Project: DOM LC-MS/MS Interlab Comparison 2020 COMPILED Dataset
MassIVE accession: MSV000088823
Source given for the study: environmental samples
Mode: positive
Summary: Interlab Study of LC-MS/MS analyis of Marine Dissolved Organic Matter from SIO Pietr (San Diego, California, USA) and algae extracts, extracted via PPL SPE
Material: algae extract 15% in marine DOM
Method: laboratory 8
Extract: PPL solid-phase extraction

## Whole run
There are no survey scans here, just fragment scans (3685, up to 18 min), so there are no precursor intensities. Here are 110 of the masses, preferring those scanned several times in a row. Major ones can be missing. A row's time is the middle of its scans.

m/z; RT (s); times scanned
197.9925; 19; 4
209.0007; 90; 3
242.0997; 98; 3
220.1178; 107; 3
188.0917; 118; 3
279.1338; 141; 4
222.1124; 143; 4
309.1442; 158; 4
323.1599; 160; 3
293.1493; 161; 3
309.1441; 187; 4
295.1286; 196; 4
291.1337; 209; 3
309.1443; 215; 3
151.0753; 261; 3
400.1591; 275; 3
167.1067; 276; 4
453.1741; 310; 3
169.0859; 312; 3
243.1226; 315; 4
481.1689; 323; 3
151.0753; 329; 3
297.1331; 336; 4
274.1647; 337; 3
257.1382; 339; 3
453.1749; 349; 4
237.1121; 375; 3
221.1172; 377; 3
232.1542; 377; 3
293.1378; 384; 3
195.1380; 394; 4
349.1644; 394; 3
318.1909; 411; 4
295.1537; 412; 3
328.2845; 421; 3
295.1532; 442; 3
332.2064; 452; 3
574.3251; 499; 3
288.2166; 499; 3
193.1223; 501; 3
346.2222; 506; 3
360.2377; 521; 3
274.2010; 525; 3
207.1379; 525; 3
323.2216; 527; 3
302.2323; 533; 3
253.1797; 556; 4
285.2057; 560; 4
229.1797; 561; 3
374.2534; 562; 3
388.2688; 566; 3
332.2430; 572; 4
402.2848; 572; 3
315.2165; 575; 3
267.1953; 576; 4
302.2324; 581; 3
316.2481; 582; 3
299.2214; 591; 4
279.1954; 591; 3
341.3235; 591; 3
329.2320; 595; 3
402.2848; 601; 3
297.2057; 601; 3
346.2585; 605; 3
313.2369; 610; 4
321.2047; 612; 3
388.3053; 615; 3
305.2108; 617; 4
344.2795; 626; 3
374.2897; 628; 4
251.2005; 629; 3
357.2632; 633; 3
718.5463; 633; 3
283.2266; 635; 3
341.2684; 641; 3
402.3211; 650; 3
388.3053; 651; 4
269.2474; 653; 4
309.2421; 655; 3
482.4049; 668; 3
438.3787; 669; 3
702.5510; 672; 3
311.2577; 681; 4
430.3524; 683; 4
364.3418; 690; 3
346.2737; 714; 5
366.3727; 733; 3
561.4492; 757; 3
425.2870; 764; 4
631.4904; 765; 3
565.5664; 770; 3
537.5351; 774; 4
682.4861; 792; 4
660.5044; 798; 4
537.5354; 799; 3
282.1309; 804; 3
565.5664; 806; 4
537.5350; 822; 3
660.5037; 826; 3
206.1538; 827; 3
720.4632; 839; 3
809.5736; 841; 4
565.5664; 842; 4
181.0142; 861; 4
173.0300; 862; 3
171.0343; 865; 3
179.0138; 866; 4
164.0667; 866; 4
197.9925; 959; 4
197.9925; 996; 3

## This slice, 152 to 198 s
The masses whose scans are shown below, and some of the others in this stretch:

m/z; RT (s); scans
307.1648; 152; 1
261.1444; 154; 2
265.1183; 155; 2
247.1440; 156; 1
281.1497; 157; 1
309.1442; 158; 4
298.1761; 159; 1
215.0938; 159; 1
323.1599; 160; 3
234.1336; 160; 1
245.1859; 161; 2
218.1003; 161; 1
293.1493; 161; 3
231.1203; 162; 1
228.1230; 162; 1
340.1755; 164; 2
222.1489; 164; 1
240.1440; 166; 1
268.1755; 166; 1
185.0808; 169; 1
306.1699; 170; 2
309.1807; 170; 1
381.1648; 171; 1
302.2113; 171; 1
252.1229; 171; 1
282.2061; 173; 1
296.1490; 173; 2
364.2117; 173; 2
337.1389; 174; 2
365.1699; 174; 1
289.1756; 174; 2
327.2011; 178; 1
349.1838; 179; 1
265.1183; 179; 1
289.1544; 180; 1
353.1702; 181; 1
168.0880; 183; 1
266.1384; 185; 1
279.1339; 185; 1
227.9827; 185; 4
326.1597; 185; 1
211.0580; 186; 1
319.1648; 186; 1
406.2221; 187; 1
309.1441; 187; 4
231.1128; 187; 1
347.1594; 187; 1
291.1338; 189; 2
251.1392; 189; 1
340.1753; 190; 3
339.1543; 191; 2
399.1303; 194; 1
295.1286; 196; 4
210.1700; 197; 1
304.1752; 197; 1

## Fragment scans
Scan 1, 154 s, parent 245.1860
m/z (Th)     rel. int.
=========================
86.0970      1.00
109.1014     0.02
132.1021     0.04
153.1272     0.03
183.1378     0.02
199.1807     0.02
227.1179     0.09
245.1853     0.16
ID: C12H25N2O3+; most likely C12H24N2O3 as [M+H]+. No structure assigned. Estimated probability 0.97. Likely class: Carboxylic acids and derivatives.
Peaks: 86.0970: C5H12N+; 132.1021: C6H14NO2+; 245.1853: C12H25N2O3+ precursor
Possible structures for C12H24N2O3 [M+H]+ (probability): 0.06 Isoleucylisoleucine, CCC(C)C(N)C(=O)NC(C(=O)O)C(C)CC; 0.05 Leucylleucine, CC(C)CC(N)C(=O)NC(CC(C)C)C(=O)O; 0.05 H-Leu-Ile-OH, CCC(C)C(NC(=O)C(N)CC(C)C)C(=O)O; 0.04 H-Ile-Leu-OH, CCC(C)C(N)C(=O)NC(CC(C)C)C(=O)O; 0.80 other

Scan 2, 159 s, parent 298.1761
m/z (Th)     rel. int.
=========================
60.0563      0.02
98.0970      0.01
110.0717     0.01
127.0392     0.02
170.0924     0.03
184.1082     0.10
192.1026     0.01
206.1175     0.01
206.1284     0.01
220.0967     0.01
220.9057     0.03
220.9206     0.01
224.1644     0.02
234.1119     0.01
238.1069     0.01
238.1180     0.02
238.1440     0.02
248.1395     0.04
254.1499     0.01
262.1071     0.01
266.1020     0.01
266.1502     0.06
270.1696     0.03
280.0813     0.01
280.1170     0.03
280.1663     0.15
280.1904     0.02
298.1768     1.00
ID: Best ion formula, uncertain: C14H24N3O4+. Estimated probability 0.64.
Peaks: 98.0970: C6H12N+; 110.0717: C5H8N3+; 127.0392: C6H7O3+; 170.0924: C7H12N3O2+; 184.1082: C8H14N3O2+; 192.1026: C11H14NO2+; 206.1175: C12H16NO2+; 206.1284: C11H16N3O+; 220.0967: C12H14NO3+; 224.1644: C13H22NO2+; 238.1069: C12H16NO4+; 238.1440: C13H20NO3+; 248.1395: C13H18N3O2+; 254.1499: C12H20N3O3+; 266.1502: C13H20N3O3+; 280.1663: C14H22N3O3+; 298.1768: C14H24N3O4+ precursor

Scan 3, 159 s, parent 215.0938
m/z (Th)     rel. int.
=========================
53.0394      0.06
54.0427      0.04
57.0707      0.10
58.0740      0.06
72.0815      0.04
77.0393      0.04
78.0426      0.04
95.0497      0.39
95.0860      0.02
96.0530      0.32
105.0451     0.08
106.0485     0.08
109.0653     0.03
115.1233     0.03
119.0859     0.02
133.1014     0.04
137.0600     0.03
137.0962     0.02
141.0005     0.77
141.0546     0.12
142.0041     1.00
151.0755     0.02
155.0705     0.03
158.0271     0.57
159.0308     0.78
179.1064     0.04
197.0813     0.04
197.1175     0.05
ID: Losses from the precursor: C4H8 to 159.0308. By mass alone: 105.0451 C6H5N2+, 95.0497 C6H7O+. Formula: undetermined. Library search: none.

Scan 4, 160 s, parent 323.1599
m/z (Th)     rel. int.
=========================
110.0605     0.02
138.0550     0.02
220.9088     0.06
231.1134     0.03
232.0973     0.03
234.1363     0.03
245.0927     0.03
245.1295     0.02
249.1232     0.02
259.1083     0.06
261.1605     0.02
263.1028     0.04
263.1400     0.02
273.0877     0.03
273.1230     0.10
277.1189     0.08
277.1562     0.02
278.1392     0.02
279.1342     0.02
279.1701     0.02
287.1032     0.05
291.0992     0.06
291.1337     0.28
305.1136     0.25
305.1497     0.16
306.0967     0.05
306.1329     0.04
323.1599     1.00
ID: Best ion formula, uncertain: C16H23N2O5+. Estimated probability 0.81.
Peaks: 110.0605: C6H8NO+; 138.0550: C7H8NO2+; 231.1134: C13H15N2O2+; 232.0973: C13H14NO3+; 234.1363: C13H18N2O2+•; 245.0927: C13H13N2O3+; 245.1295: C14H17N2O2+; 249.1232: C13H17N2O3+; 259.1083: C14H15N2O3+; 261.1605: C15H21N2O2+; 263.1028: C13H15N2O4+; 263.1400: C14H19N2O3+; 273.1230: C15H17N2O3+; 277.1189: C14H17N2O4+; 277.1562: C15H21N2O3+; 278.1392: C15H20NO4+; 279.1342: C14H19N2O4+; 279.1701: C15H23N2O3+; 291.1337: C15H19N2O4+; 305.1497: C16H21N2O4+; 323.1599: C16H23N2O5+ precursor

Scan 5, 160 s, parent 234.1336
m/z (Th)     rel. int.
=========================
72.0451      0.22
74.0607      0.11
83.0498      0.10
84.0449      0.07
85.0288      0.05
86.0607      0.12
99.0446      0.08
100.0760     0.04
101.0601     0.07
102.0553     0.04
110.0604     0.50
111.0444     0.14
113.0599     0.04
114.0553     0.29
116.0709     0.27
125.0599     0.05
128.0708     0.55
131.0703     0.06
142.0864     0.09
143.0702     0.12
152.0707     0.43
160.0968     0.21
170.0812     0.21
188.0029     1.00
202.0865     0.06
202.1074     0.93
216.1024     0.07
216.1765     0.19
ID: C10H20NO5+; most likely C10H19NO5 as [M+H]+. No structure assigned. Estimated probability 0.95.
Peaks: 72.0451: C3H6NO+; 74.0607: C3H8NO+; 83.0498: C5H7O+; 84.0449: C4H6NO+; 85.0288: C4H5O2+; 86.0607: C4H8NO+; 99.0446: C5H7O2+; 100.0760: C5H10NO+; 101.0601: C5H9O2+; 102.0553: C4H8NO2+; 110.0604: C6H8NO+; 111.0444: C6H7O2+; 113.0599: C6H9O2+; 114.0553: C5H8NO2+; 116.0709: C5H10NO2+; 125.0599: C7H9O2+; 128.0708: C6H10NO2+; 131.0703: C6H11O3+; 142.0864: C7H12NO2+; 143.0702: C7H11O3+; 152.0707: C8H10NO2+; 160.0968: C7H14NO3+; 170.0812: C8H12NO3+; 202.1074: C9H16NO4+

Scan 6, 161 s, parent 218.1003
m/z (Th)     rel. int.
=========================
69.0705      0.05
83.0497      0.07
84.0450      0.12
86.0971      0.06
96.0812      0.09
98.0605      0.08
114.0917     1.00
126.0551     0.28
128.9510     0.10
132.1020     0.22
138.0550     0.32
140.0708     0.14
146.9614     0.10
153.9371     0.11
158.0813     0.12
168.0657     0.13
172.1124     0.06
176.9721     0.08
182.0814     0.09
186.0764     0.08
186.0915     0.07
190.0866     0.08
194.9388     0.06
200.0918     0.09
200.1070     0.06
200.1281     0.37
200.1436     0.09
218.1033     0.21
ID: By mass alone: 172.1124 C12H14N+, 132.1020 C6H14NO2+, 86.0971 C5H12N+. Formula: undetermined. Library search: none.

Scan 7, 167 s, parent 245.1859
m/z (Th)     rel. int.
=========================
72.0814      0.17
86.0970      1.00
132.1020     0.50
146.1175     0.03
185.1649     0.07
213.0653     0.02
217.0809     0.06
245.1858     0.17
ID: C12H25N2O3+; most likely C12H24N2O3 as [M+H]+. No structure assigned. Estimated probability 0.95. Likely class: Carboxylic acids and derivatives.
Peaks: 72.0814: C4H10N+; 86.0970: C5H12N+; 132.1020: C6H14NO2+; 185.1649: C10H21N2O+; 245.1858: C12H25N2O3+ precursor
Possible structures for C12H24N2O3 [M+H]+ (probability): 0.06 Isoleucylisoleucine, CCC(C)C(N)C(=O)NC(C(=O)O)C(C)CC; 0.05 Leucylleucine, CC(C)CC(N)C(=O)NC(CC(C)C)C(=O)O; 0.05 H-Leu-Ile-OH, CCC(C)C(NC(=O)C(N)CC(C)C)C(=O)O; 0.04 H-Ile-Leu-OH, CCC(C)C(N)C(=O)NC(CC(C)C)C(=O)O; 0.80 other

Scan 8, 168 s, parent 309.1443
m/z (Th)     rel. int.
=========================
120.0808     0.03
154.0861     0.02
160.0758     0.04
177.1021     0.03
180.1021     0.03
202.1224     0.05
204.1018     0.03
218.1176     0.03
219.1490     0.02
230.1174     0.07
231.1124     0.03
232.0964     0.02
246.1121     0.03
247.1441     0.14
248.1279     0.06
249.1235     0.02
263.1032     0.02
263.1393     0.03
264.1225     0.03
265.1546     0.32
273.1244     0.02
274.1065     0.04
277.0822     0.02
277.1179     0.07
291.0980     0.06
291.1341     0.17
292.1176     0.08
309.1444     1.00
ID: Ion formula C15H21N2O5+; adduct and structure open. Estimated probability 1.00.
Peaks: 120.0808: C8H10N+; 154.0861: C8H12NO2+; 160.0758: C10H10NO+; 177.1021: C10H13N2O+; 180.1021: C10H14NO2+; 202.1224: C13H16NO+; 204.1018: C12H14NO2+; 218.1176: C13H16NO2+; 219.1490: C13H19N2O+; 230.1174: C14H16NO2+; 231.1124: C13H15N2O2+; 232.0964: C13H14NO3+; 246.1121: C14H16NO3+; 247.1441: C14H19N2O2+; 248.1279: C14H18NO3+; 249.1235: C13H17N2O3+; 263.1032: C13H15N2O4+; 263.1393: C14H19N2O3+; 265.1546: C14H21N2O3+; 273.1244: C15H17N2O3+; 277.1179: C14H17N2O4+; 291.1341: C15H19N2O4+; 292.1176: C15H18NO5+; 309.1444: C15H21N2O5+ precursor

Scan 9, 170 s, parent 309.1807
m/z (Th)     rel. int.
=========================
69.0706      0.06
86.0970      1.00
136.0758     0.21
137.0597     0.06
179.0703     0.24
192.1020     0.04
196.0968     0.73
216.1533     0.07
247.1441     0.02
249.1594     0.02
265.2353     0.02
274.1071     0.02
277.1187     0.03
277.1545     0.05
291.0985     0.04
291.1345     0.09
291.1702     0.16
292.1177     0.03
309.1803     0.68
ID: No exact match. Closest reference: Ile-Tyr, CCC(C)C(N)C(=O)NC(Cc1ccc(O)cc1)C(=O)O ([M+H]+ 295.1652), shifted by +14.0157 (+CH2). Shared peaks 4, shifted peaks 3. Likely C16H24N2O4, observed as [M+H]+. The link is tentative.
Peaks: 86.0970: C5H12N+; 136.0758: C8H10NO+; 137.0597: C8H9O2+; 179.0703: C10H11O3+; 196.0968: C10H14NO3+; 249.1594: C14H21N2O2+; 309.1803: C16H25N2O4+ precursor

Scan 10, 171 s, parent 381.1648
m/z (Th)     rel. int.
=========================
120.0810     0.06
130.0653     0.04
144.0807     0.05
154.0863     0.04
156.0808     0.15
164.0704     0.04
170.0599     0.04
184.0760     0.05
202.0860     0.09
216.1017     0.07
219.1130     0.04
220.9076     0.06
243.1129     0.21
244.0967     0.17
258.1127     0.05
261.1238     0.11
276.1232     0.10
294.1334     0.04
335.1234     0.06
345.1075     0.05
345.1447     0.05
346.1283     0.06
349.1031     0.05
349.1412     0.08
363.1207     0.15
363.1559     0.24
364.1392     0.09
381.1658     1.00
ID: C18H25N2O7+; most likely C18H24N2O7 as [M+H]+. No structure assigned. Estimated probability 0.88.
Peaks: 120.0810: C8H10N+; 130.0653: C9H8N+; 144.0807: C10H10N+; 154.0863: C8H12NO2+; 156.0808: C11H10N+; 164.0704: C9H10NO2+; 170.0599: C11H8NO+; 184.0760: C12H10NO+; 202.0860: C12H12NO2+; 216.1017: C13H14NO2+; 219.1130: C12H15N2O2+; 243.1129: C14H15N2O2+; 244.0967: C14H14NO3+; 258.1127: C15H16NO3+; 261.1238: C14H17N2O3+; 276.1232: C15H18NO4+; 294.1334: C15H20NO5+; 335.1234: C16H19N2O6+; 345.1447: C18H21N2O5+; 346.1283: C18H20NO6+; 349.1412: C17H21N2O6+; 363.1559: C18H23N2O6+; 364.1392: C18H22NO7+; 381.1658: C18H25N2O7+ precursor

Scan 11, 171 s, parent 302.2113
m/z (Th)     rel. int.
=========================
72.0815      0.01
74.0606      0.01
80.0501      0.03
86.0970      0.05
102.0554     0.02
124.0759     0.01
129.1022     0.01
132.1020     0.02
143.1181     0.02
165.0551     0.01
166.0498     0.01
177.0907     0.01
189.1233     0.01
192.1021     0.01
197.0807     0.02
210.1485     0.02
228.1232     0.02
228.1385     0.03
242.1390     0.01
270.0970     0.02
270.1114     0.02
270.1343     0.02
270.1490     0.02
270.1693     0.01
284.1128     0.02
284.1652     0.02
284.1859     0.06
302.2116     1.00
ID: By mass alone: 132.1020 C6H14NO2+, 124.0759 C7H10NO+, 102.0554 C4H8NO2+, 86.0970 C5H12N+, 80.0501 C5H6N+, 74.0606 C3H8NO+. Often a marker: 86.0970 (leucine or isoleucine immonium); isomers are possible. Formula: undetermined. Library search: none.

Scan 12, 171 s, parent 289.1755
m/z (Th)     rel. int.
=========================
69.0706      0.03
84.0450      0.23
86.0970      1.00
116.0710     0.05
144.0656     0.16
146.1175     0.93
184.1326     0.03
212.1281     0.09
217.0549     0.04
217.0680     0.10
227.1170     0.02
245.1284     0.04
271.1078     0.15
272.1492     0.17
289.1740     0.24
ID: C13H25N2O5+; most likely C13H24N2O5 as [M+H]+. No structure assigned. Estimated probability 0.99. Likely class: Carboxylic acids and derivatives.
Peaks: 84.0450: C4H6NO+; 86.0970: C5H12N+; 116.0710: C5H10NO2+; 144.0656: C6H10NO3+; 146.1175: C7H16NO2+; 212.1281: C11H18NO3+; 272.1492: C13H22NO5+; 289.1740: C13H25N2O5+ precursor
Possible structures for C13H24N2O5 [M+H]+ (probability): 0.13 COC(=O)C(N)CCC(=O)NC(CC(C)C)C(=O)OC (in silico); 0.87 other

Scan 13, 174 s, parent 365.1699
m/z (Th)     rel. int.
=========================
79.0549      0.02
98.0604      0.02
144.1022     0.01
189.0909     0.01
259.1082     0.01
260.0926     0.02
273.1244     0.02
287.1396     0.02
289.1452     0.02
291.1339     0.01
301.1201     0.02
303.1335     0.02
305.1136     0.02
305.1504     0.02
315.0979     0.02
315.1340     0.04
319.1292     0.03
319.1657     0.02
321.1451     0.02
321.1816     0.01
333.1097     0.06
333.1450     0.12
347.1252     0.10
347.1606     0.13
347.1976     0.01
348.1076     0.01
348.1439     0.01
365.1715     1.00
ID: Losses from the precursor: H2O to 347.1606, CH4O to 333.1450, C2H6O to 319.1292, C2H4O2 to 305.1504. By mass alone: 144.1022 C7H14NO2+, 98.0604 C5H8NO+. Formula: undetermined. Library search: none.

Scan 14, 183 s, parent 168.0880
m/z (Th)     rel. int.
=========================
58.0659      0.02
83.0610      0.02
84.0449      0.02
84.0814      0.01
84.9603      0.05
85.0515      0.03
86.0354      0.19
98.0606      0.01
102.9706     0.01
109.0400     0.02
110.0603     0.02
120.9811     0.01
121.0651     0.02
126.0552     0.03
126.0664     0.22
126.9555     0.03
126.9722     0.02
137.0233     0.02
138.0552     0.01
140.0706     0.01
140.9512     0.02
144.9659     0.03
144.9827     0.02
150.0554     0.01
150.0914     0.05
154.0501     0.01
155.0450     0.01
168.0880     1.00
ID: C6H10N5O+; most likely C6H9N5O as [M+H]+. No structure assigned. Estimated probability 0.95.
Peaks: 58.0659: C3H8N+; 83.0610: C4H7N2+; 84.0449: C4H6NO+; 109.0400: C5H5N2O+; 126.0664: C5H8N3O+; 168.0880: C6H10N5O+ precursor

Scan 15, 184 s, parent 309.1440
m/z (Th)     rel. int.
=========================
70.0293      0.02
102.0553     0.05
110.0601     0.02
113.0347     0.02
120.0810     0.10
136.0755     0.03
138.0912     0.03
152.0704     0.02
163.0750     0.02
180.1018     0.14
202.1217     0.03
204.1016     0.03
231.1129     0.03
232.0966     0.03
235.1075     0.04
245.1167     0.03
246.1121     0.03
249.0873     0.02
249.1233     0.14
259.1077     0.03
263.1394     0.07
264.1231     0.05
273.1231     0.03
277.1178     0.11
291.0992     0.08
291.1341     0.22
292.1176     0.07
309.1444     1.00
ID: C15H21N2O5+; most likely C15H20N2O5 as [M+H]+. No structure assigned. Estimated probability 0.83.
Peaks: 70.0293: C3H4NO+; 102.0553: C4H8NO2+; 110.0601: C6H8NO+; 113.0347: C4H5N2O2+; 120.0810: C8H10N+; 136.0755: C8H10NO+; 138.0912: C8H12NO+; 152.0704: C8H10NO2+; 163.0750: C10H11O2+; 180.1018: C10H14NO2+; 204.1016: C12H14NO2+; 231.1129: C13H15N2O2+; 232.0966: C13H14NO3+; 235.1075: C12H15N2O3+; 246.1121: C14H16NO3+; 249.0873: C12H13N2O4+; 249.1233: C13H17N2O3+; 259.1077: C14H15N2O3+; 263.1394: C14H19N2O3+; 264.1231: C14H18NO4+; 273.1231: C15H17N2O3+; 291.1341: C15H19N2O4+; 292.1176: C15H18NO5+; 309.1444: C15H21N2O5+ precursor
Possible structures for C15H20N2O5 [M+H]+ (probability): 0.15 COC(=O)CC(N)C(=O)NC(Cc1ccccc1)C(=O)OC; 0.04 COC(=O)C(Cc1ccccc1)NC(=O)C(N)CCC(=O)O; 0.03 COC(=O)C(Cc1ccccc1)NC(=O)CC(N)CC(=O)O; 0.03 COC(=O)C(Cc1ccccc1)NC(CCC(N)=O)C(=O)O (in silico); 0.75 other

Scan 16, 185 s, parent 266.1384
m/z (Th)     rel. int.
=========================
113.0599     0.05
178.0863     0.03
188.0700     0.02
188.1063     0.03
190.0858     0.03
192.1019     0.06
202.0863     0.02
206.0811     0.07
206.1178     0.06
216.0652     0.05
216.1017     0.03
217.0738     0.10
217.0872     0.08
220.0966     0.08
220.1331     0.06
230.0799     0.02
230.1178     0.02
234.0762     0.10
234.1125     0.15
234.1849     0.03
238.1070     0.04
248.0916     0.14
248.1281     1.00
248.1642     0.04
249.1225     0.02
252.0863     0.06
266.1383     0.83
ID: Ion formula C14H20NO4+; adduct and structure open. Estimated probability 1.00.
Peaks: 113.0599: C6H9O2+; 192.1019: C11H14NO2+; 206.0811: C11H12NO3+; 206.1178: C12H16NO2+; 217.0872: C13H13O3+; 220.0966: C12H14NO3+; 220.1331: C13H18NO2+; 234.1125: C13H16NO3+; 248.1281: C14H18NO3+; 266.1383: C14H20NO4+ precursor

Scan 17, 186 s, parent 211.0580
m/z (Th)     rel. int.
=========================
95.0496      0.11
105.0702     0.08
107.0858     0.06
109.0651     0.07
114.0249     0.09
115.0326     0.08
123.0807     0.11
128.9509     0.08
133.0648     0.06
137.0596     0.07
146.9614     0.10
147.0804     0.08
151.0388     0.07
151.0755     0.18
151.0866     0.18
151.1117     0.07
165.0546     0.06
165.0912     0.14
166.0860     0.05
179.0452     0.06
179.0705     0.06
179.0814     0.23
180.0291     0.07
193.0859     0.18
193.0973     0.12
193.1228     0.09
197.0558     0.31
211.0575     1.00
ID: By mass alone: 151.0388 C8H7O3+, 109.0651 C7H9O+, 95.0496 C6H7O+. Formula: undetermined. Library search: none.

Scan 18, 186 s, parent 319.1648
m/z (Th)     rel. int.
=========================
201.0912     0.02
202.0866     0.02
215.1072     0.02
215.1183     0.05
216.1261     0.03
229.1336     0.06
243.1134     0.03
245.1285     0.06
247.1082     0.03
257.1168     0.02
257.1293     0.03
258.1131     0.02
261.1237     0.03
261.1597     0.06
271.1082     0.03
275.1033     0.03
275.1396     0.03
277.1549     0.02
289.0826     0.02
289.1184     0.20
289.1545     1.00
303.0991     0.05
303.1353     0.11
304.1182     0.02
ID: Best ion formula, uncertain: C17H23N2O4+. Estimated probability 0.54.
Peaks: 215.1183: C13H15N2O+; 229.1336: C14H17N2O+; 245.1285: C14H17N2O2+; 261.1597: C15H21N2O2+; 289.1184: C15H17N2O4+; 289.1545: C16H21N2O3+; 303.1353: C16H19N2O4+

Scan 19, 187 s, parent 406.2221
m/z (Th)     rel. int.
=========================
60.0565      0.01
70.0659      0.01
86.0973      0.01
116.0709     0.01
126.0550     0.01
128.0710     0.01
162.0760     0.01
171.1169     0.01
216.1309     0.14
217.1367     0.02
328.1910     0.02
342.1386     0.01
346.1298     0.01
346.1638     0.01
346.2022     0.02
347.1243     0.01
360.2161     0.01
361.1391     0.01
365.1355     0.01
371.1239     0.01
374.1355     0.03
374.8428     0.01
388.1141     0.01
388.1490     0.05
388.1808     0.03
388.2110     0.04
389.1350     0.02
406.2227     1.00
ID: Best ion formula, uncertain: C22H32NO6+.

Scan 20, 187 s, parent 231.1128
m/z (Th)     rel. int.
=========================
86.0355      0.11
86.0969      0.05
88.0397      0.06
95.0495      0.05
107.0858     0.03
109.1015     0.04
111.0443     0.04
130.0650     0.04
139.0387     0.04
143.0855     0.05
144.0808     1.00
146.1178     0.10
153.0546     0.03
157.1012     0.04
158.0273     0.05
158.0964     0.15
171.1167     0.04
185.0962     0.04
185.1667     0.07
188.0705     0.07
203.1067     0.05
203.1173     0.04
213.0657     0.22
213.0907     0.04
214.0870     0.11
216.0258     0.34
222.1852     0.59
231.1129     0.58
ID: C13H15N2O2+; most likely C13H14N2O2 as [M+H]+. No structure assigned. Estimated probability 0.85.
Peaks: 88.0397: C3H6NO2+; 95.0495: C6H7O+; 130.0650: C9H8N+; 143.0855: C11H11+; 144.0808: C10H10N+; 158.0964: C11H12N+; 188.0705: C11H10NO2+; 214.0870: C13H12NO2+; 231.1129: C13H15N2O2+ precursor

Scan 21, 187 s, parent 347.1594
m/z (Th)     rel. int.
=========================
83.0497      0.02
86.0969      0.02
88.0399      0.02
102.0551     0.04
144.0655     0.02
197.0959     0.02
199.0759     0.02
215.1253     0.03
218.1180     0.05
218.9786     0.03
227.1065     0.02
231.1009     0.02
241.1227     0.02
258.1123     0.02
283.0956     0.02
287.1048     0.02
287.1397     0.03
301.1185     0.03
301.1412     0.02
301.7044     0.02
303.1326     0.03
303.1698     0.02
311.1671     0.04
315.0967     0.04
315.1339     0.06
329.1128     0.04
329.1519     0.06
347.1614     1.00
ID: C18H23N2O5+; most likely C18H22N2O5 as [M+H]+. No structure assigned. This scan alone may not settle the call. Estimated probability 0.80.
Peaks: 83.0497: C5H7O+; 86.0969: C5H12N+; 88.0399: C3H6NO2+; 102.0551: C4H8NO2+; 144.0655: C6H10NO3+; 197.0959: C14H13O+; 199.0759: C13H11O2+; 218.1180: C13H16NO2+; 227.1065: C15H15O2+; 241.1227: C16H17O2+; 258.1123: C15H16NO3+; 287.1397: C16H19N2O3+; 301.1185: C16H17N2O4+; 315.1339: C17H19N2O4+; 347.1614: C18H23N2O5+ precursor

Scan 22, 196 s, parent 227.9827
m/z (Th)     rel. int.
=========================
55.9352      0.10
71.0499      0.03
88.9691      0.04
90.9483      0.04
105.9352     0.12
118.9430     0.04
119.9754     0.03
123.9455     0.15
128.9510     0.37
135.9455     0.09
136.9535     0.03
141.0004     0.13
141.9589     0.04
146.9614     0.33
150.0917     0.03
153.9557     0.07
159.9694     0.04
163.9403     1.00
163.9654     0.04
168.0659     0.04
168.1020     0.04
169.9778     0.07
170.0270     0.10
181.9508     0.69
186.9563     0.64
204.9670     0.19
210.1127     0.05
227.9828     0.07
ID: Likely inorganic or metal-containing ion. Estimated probability 0.80.

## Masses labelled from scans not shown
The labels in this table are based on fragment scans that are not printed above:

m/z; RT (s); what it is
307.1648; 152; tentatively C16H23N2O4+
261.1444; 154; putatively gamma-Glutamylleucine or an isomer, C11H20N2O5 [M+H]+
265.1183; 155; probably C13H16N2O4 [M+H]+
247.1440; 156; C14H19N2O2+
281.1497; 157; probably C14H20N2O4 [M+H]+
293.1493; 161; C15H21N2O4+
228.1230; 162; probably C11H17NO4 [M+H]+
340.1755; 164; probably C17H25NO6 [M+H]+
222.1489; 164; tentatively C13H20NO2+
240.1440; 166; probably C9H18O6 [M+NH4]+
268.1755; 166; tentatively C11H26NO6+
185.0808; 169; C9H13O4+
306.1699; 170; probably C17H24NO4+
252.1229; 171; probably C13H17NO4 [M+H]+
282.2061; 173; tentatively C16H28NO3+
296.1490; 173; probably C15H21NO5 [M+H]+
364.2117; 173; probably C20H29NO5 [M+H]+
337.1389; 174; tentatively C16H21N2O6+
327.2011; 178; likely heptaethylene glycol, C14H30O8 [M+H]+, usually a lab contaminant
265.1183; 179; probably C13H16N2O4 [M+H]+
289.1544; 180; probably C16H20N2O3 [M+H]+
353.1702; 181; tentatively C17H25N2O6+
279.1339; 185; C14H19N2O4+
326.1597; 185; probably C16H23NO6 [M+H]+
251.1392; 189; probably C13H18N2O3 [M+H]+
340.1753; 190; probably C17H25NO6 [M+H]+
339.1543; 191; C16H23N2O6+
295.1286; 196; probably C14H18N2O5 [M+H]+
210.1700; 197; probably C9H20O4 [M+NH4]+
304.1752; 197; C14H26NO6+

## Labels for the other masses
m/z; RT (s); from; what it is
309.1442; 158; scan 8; C15H21N2O5+
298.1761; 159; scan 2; tentatively C14H24N3O4+
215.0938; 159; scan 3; unassigned
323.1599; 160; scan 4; tentatively C16H23N2O5+
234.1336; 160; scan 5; probably C10H19NO5 [M+H]+
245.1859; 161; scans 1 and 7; probably C12H24N2O3 [M+H]+
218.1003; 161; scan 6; unassigned
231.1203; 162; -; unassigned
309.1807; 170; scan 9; probably C16H24N2O4 [M+H]+
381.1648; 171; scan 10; probably C18H24N2O7 [M+H]+
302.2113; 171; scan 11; unassigned
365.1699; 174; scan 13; unassigned
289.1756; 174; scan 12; probably C13H24N2O5 [M+H]+
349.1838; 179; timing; probably [M+Na]+ of the molecule that gives 327.2011 (likely heptaethylene glycol), usually a lab contaminant
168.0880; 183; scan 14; probably C6H9N5O [M+H]+
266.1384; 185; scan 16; C14H20NO4+
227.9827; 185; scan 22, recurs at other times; probably an inorganic or metal-containing ion (perhaps background, or a peak's tail)
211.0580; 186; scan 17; unassigned
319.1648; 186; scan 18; tentatively C17H23N2O4+
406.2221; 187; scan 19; tentatively C22H32NO6+
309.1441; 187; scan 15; probably C15H20N2O5 [M+H]+
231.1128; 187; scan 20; probably C13H14N2O2 [M+H]+
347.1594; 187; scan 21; probably C18H22N2O5 [M+H]+
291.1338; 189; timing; probably [M+H-H2O]+ of the molecule that gives 309.1441 (C15H20N2O5)
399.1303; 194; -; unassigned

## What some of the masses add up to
- At 178 s, 2 masses probably come from one molecule, likely heptaethylene glycol (C14H30O8), usually a lab contaminant: 327.2011 [M+H]+ and 349.1838 [M+Na]+.
- At 187 s, 2 masses probably come from one molecule, C15H20N2O5: 309.1441 [M+H]+ and 291.1338 [M+H-H2O]+.